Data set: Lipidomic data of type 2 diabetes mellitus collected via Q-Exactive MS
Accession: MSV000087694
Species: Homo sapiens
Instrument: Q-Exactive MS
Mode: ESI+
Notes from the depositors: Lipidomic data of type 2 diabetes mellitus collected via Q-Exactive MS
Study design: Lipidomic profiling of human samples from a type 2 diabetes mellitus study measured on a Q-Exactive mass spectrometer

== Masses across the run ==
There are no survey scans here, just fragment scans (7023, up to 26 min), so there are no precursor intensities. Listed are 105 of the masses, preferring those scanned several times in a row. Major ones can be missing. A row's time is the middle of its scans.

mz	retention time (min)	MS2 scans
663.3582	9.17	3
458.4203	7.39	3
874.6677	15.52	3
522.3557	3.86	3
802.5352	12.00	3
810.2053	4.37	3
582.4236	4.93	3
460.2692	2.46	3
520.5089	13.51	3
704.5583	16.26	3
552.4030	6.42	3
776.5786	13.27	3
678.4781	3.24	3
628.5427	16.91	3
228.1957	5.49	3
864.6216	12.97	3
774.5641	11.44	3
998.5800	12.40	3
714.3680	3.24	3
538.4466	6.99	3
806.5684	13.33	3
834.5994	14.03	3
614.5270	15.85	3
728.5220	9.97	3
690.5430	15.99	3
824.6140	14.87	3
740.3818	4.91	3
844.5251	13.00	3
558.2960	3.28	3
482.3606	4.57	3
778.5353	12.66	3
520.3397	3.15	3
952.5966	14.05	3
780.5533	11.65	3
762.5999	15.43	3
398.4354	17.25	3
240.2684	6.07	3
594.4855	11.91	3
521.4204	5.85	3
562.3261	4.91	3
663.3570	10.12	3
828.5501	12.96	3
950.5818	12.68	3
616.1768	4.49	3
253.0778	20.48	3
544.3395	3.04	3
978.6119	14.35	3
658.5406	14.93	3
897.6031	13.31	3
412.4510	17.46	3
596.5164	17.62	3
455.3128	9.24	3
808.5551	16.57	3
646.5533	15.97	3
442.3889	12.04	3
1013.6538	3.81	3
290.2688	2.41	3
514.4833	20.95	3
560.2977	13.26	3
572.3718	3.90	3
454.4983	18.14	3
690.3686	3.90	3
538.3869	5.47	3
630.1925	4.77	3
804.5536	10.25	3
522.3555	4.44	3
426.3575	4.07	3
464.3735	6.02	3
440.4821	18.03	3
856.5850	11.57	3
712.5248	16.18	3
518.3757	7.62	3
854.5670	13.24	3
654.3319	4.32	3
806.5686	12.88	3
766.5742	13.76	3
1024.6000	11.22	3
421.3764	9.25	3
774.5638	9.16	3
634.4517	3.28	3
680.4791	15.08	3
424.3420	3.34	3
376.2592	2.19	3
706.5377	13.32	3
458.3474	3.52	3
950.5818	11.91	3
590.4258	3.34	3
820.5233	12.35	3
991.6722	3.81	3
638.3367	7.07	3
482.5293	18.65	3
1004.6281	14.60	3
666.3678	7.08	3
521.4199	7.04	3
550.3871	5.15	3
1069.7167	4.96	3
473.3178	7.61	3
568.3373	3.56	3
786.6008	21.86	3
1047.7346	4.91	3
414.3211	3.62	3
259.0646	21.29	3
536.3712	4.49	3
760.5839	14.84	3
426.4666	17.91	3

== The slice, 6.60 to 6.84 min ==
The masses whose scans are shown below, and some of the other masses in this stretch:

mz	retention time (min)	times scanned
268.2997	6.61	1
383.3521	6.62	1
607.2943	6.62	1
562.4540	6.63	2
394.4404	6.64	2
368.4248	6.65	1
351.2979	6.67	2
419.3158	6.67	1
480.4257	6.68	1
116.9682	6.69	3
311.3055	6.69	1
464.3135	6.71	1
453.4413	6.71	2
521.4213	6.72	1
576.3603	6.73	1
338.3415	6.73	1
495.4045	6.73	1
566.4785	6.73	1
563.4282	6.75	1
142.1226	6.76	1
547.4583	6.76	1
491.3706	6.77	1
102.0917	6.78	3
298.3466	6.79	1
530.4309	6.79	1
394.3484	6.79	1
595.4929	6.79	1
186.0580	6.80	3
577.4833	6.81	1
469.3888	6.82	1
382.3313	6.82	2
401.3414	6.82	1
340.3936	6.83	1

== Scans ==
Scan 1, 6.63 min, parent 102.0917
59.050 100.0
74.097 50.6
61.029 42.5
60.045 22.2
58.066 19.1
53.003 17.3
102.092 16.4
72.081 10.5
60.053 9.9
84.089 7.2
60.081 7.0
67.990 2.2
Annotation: Ion formula probably C5H12NO+. May be an in-source fragment.
Peak formulas, by exact mass: m/z 58.066 C3H8N+; m/z 59.050 C3H7O+; m/z 60.045 C2H6NO+; m/z 60.081 C3H10N+; m/z 72.081 C4H10N+; m/z 74.097 C4H12N+; m/z 102.092 C5H12NO+ precursor

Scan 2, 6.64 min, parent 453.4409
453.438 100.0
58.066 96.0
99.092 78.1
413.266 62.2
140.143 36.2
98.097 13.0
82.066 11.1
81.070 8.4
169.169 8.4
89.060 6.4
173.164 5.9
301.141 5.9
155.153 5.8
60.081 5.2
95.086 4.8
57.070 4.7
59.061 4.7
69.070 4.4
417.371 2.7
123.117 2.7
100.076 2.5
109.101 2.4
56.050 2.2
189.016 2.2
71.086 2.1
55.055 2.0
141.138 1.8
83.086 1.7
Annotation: Low-mass fragments fit 140.143 C9H18N+, 99.092 C5H11N2+, 98.097 C6H12N+, 89.060 C4H9O2+, 82.066 C5H8N+, 81.070 C6H9+, 60.081 C3H10N+.

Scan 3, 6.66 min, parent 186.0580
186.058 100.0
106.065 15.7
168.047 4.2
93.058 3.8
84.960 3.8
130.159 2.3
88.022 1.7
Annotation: Ion formula probably C8H12NO2S+.
Peak formulas, by exact mass: m/z 88.022 C3H6NS+; m/z 93.058 C6H7N+•; m/z 106.065 C7H8N+; m/z 168.047 C8H10NOS+; m/z 186.058 C8H12NO2S+ precursor

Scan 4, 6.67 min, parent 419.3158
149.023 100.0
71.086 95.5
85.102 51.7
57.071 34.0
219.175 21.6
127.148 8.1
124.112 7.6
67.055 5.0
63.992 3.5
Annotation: C26H43O4+; most likely C26H42O4 as [M+H]+. No structure assigned.
Peak formulas, by exact mass: m/z 57.071 C4H9+; m/z 67.055 C5H7+; m/z 71.086 C5H11+; m/z 85.102 C6H13+; m/z 127.148 C9H19+; m/z 149.023 C8H5O3+; m/z 219.175 C15H23O+

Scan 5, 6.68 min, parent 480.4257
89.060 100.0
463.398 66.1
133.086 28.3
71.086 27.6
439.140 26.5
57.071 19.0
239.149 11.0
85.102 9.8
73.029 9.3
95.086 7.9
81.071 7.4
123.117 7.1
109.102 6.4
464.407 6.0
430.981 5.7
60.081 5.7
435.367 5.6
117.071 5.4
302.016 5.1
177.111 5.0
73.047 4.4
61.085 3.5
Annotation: C26H58NO6+; most likely C26H54O6 as [M+NH4]+. No structure assigned.
Possible structures for C26H54O6 [M+NH4]+ (probability): 2-[2-[2-[2-(2-hexadecoxyethoxy)ethoxy]ethoxy]ethoxy]ethanol, CCCCCCCCCCCCCCCCOCCOCCOCCOCCOCCO, p=48%; something else, p=52%
Peak formulas, by exact mass: m/z 57.071 C4H9+; m/z 71.086 C5H11+; m/z 73.029 C3H5O2+; m/z 81.071 C6H9+; m/z 85.102 C6H13+; m/z 95.086 C7H11+; m/z 109.102 C8H13+; m/z 117.071 C9H9+; m/z 123.117 C9H15+; m/z 239.149 C10H23O6+

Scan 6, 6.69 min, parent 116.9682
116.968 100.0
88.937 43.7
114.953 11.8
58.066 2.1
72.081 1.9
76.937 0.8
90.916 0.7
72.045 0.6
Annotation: Likely inorganic or metal-containing ion.

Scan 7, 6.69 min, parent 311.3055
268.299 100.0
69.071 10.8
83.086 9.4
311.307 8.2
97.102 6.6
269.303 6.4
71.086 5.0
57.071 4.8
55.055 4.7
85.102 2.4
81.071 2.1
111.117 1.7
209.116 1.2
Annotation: Ion formula C19H39N2O+; adduct and structure open.

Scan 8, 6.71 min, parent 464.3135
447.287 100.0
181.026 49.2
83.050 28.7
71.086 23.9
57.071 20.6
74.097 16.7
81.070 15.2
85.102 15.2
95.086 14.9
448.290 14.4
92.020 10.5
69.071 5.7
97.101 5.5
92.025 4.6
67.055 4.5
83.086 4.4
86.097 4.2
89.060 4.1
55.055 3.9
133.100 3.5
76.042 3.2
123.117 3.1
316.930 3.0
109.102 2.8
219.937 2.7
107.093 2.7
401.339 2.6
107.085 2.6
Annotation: Ion formula probably C23H47NO6P+. The call may need more than this one scan.
Peak formulas, by exact mass: m/z 57.071 C4H9+; m/z 67.055 C5H7+; m/z 69.071 C5H9+; m/z 71.086 C5H11+; m/z 74.097 C4H12N+; m/z 81.070 C6H9+; m/z 83.050 C5H7O+; m/z 83.086 C6H11+; m/z 85.102 C6H13+; m/z 86.097 C5H12N+; m/z 95.086 C7H11+; m/z 97.101 C7H13+; m/z 181.026 C5H10O5P+; m/z 447.287 C23H44O6P+

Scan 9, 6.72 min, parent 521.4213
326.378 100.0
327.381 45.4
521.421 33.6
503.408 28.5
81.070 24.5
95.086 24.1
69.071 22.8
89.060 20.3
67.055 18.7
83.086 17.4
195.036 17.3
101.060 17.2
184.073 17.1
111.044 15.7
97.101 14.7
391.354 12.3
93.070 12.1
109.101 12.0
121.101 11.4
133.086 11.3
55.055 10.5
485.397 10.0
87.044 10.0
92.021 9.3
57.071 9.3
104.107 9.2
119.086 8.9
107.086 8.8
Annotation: Ion formula probably C32H57O5+. A better scan would help confirm this.
Peak formulas, by exact mass: m/z 55.055 C4H7+; m/z 57.071 C4H9+; m/z 67.055 C5H7+; m/z 69.071 C5H9+; m/z 81.070 C6H9+; m/z 83.086 C6H11+; m/z 87.044 C4H7O2+; m/z 93.070 C7H9+; m/z 95.086 C7H11+; m/z 97.101 C7H13+; m/z 101.060 C5H9O2+; m/z 107.086 C8H11+; m/z 109.101 C8H13+; m/z 111.044 C6H7O2+; m/z 119.086 C9H11+; m/z 121.101 C9H13+; m/z 521.421 C32H57O5+ precursor

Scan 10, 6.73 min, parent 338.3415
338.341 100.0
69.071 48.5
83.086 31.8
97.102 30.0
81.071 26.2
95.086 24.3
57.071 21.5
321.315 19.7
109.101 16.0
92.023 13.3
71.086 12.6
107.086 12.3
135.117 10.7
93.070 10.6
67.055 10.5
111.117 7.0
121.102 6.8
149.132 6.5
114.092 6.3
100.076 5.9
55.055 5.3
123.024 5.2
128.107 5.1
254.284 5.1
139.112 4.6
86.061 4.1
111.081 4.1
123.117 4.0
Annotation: Tentatively the lipid FA 22:1 amide (C22H43NO, [M+H]+).
Peak formulas, by exact mass: m/z 55.055 C4H7+; m/z 57.071 C4H9+; m/z 67.055 C5H7+; m/z 69.071 C5H9+; m/z 71.086 C5H11+; m/z 81.071 C6H9+; m/z 83.086 C6H11+; m/z 86.061 C4H8NO+; m/z 93.070 C7H9+; m/z 95.086 C7H11+; m/z 97.102 C7H13+; m/z 100.076 C5H10NO+; m/z 107.086 C8H11+; m/z 109.101 C8H13+; m/z 111.081 C7H11O+; m/z 111.117 C8H15+; m/z 114.092 C6H12NO+; m/z 121.102 C9H13+; m/z 123.117 C9H15+; m/z 128.107 C7H14NO+; m/z 135.117 C10H15+; m/z 139.112 C9H15O+; m/z 149.132 C11H17+; m/z 254.284 C17H36N+; m/z 321.315 C22H41O+; m/z 338.341 C22H44NO+ precursor

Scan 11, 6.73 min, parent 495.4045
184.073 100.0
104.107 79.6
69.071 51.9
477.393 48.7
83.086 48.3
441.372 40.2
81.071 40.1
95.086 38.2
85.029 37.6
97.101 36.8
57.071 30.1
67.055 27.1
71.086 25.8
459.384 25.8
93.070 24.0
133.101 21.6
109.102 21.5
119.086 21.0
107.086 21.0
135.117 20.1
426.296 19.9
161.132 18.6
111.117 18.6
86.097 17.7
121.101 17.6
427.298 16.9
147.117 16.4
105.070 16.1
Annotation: Mass differences fit 2 H2O to 459.384. Low-mass fragments fit 147.117 C11H15+, 135.117 C10H15+, 133.101 C10H13+, 121.101 C9H13+, 119.086 C9H11+, 111.117 C8H15+, 109.102 C8H13+, 107.086 C8H11+, 105.070 C8H9+, 104.107 C5H14NO+, 97.101 C7H13+, 95.086 C7H11+, 93.070 C7H9+, 86.097 C5H12N+, 85.029 C4H5O2+, 83.086 C6H11+, 81.071 C6H9+, 71.086 C5H11+, 69.071 C5H9+, 67.055 C5H7+.

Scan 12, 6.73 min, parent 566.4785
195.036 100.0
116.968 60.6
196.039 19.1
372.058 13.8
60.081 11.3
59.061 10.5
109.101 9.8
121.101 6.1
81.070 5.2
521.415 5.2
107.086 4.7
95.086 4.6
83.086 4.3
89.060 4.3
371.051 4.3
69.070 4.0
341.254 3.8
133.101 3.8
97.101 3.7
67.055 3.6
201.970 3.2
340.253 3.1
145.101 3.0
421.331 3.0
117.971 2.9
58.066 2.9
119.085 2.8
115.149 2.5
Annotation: Ion formula probably C34H64NO5+. A better scan would help confirm this. Much of the strong signal is not assigned to this ion.

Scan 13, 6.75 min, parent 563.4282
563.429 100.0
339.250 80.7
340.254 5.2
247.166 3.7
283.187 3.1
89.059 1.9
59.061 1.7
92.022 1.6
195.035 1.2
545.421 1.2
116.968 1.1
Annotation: Ion formula probably C32H60NaO6+.

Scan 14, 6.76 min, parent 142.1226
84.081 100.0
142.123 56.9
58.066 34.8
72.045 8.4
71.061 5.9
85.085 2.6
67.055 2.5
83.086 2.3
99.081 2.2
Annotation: C8H16NO+; most likely C8H15NO as [M+H]+. No structure assigned.
Peak formulas, by exact mass: m/z 58.066 C3H8N+; m/z 72.045 C3H6NO+; m/z 84.081 C5H10N+; m/z 142.123 C8H16NO+ precursor

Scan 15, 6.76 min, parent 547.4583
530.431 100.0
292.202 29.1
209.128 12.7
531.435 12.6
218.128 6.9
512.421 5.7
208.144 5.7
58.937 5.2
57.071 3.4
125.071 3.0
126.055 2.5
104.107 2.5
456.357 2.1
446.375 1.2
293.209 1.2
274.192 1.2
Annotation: C32H59N4O3+; most likely C32H55N3O3 as [M+NH4]+. No structure assigned.

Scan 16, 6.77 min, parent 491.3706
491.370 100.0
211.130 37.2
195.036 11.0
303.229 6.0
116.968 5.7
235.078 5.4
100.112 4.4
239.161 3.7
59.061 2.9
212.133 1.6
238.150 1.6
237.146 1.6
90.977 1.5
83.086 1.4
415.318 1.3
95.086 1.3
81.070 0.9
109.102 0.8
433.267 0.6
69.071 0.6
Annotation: C28H52NaO5+; most likely C28H52O5 as [M+Na]+. No structure assigned. Another ion of the same compound would help confirm this.
Peak formulas, by exact mass: m/z 211.130 C10H20NaO3+; m/z 237.146 C12H22NaO3+; m/z 491.370 C28H52NaO5+ precursor

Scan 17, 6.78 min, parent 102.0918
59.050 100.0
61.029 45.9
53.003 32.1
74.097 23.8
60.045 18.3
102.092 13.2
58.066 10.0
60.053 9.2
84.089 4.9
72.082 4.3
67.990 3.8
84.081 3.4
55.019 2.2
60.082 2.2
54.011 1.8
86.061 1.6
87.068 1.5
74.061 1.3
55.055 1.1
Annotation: Ion formula probably C5H12NO+.
Peak formulas, by exact mass: m/z 58.066 C3H8N+; m/z 59.050 C3H7O+; m/z 60.045 C2H6NO+; m/z 72.082 C4H10N+; m/z 74.097 C4H12N+; m/z 102.092 C5H12NO+ precursor

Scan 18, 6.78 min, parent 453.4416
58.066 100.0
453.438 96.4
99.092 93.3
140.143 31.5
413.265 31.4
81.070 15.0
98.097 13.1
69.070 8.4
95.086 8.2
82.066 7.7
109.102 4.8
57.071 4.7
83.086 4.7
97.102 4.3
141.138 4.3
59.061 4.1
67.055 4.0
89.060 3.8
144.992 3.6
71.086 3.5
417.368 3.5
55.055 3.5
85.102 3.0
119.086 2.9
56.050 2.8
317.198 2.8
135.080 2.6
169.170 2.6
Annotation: Low-mass fragments fit 140.143 C9H18N+, 99.092 C5H11N2+, 98.097 C6H12N+, 95.086 C7H11+, 82.066 C5H8N+, 81.070 C6H9+, 69.070 C5H9+.

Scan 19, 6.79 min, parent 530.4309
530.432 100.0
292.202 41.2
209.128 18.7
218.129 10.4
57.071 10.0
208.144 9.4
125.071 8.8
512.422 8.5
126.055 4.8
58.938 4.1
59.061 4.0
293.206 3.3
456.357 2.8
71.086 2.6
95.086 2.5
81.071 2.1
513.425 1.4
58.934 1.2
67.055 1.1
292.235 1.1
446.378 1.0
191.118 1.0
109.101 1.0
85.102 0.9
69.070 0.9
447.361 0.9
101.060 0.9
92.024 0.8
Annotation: Comes out with scan 15, and together they fit one molecule, C32H55N3O3, as [M+NH4]+ there and [M+H]+ here. The ion is then C32H56N3O3+.
Peak formulas, by exact mass: m/z 57.071 C4H9+; m/z 59.061 C2H7N2+; m/z 71.086 C5H11+; m/z 81.071 C6H9+; m/z 95.086 C7H11+; m/z 125.071 C6H9N2O+; m/z 126.055 C6H8NO2+; m/z 209.128 C11H17N2O2+; m/z 218.129 C12H16N3O+; m/z 512.422 C32H54N3O2+; m/z 530.432 C32H56N3O3+ precursor

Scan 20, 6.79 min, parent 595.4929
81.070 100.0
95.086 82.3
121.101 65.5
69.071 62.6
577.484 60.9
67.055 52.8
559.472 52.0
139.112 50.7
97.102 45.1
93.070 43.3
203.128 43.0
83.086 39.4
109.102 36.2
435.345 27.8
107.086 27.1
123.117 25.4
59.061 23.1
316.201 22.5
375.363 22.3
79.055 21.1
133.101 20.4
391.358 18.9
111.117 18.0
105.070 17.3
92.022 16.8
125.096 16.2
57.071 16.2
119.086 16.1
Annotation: Ion formula probably C36H67O6+.
Peak formulas, by exact mass: m/z 57.071 C4H9+; m/z 67.055 C5H7+; m/z 69.071 C5H9+; m/z 79.055 C6H7+; m/z 81.070 C6H9+; m/z 83.086 C6H11+; m/z 93.070 C7H9+; m/z 95.086 C7H11+; m/z 97.102 C7H13+; m/z 105.070 C8H9+; m/z 107.086 C8H11+; m/z 109.102 C8H13+; m/z 111.117 C8H15+; m/z 119.086 C9H11+; m/z 121.101 C9H13+; m/z 123.117 C9H15+; m/z 125.096 C8H13O+; m/z 133.101 C10H13+; m/z 139.112 C9H15O+; m/z 203.128 C10H19O4+; m/z 375.363 C26H47O+; m/z 391.358 C26H47O2+; m/z 559.472 C36H63O4+; m/z 577.484 C36H65O5+

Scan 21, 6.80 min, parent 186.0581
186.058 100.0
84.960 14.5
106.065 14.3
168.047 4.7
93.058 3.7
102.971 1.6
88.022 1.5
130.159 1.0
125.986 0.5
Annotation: Ion formula probably C8H12NO2S+. The call may need more than this one scan.
Peak formulas, by exact mass: m/z 88.022 C3H6NS+; m/z 93.058 C6H7N+•; m/z 106.065 C7H8N+; m/z 168.047 C8H10NOS+; m/z 186.058 C8H12NO2S+ precursor

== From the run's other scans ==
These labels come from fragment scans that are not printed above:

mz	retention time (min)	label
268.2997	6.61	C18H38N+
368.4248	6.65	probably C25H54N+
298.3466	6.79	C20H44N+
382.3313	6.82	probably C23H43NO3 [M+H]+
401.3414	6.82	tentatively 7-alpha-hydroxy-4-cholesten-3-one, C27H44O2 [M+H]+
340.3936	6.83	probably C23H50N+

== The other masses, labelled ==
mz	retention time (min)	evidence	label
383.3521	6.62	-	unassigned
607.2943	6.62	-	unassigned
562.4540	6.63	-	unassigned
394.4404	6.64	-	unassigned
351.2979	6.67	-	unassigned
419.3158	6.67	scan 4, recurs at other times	probably C26H42O4 [M+H]+ (perhaps background, or a peak's tail)
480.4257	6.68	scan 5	probably C26H54O6 [M+NH4]+
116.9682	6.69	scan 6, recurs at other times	probably an inorganic or metal-containing ion (perhaps background, or a peak's tail)
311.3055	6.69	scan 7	probably C19H39N2O+
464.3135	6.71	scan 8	tentatively C23H47NO6P+
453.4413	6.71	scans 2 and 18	unassigned
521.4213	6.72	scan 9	tentatively C32H57O5+
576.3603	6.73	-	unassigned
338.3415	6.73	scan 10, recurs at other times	tentatively FA 22:1 amide, C22H43NO [M+H]+, usually a lab contaminant (perhaps background, or a peak's tail)
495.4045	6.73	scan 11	unassigned
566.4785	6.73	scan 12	tentatively C34H64NO5+ (the spectrum may be mixed)
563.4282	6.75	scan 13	tentatively C32H60NaO6+
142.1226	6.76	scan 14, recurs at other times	probably C8H15NO [M+H]+ (perhaps background, or a peak's tail)
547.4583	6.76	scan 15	probably C32H55N3O3 [M+NH4]+
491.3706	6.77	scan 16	probably C28H52O5 [M+Na]+
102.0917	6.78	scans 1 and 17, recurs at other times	tentatively C5H12NO+ (perhaps background, or a peak's tail)
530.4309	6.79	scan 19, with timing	probably [M+H]+ of the molecule that gives 547.4583 (C32H55N3O3)
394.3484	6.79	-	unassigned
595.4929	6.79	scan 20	tentatively C36H67O6+
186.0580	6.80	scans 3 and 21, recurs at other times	tentatively C8H12NO2S+ (perhaps background, or a peak's tail)
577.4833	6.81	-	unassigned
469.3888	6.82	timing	probably [M+H]+ of the molecule that gives 491.3706 (C28H52O5)

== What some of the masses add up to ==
- At 6.76 min, 2 masses probably come from one molecule, C32H55N3O3: 547.4583 [M+NH4]+ and 530.4309 [M+H]+.
- At 6.77 min, 2 masses probably come from one molecule, C28H52O5: 491.3706 [M+Na]+ and 469.3888 [M+H]+.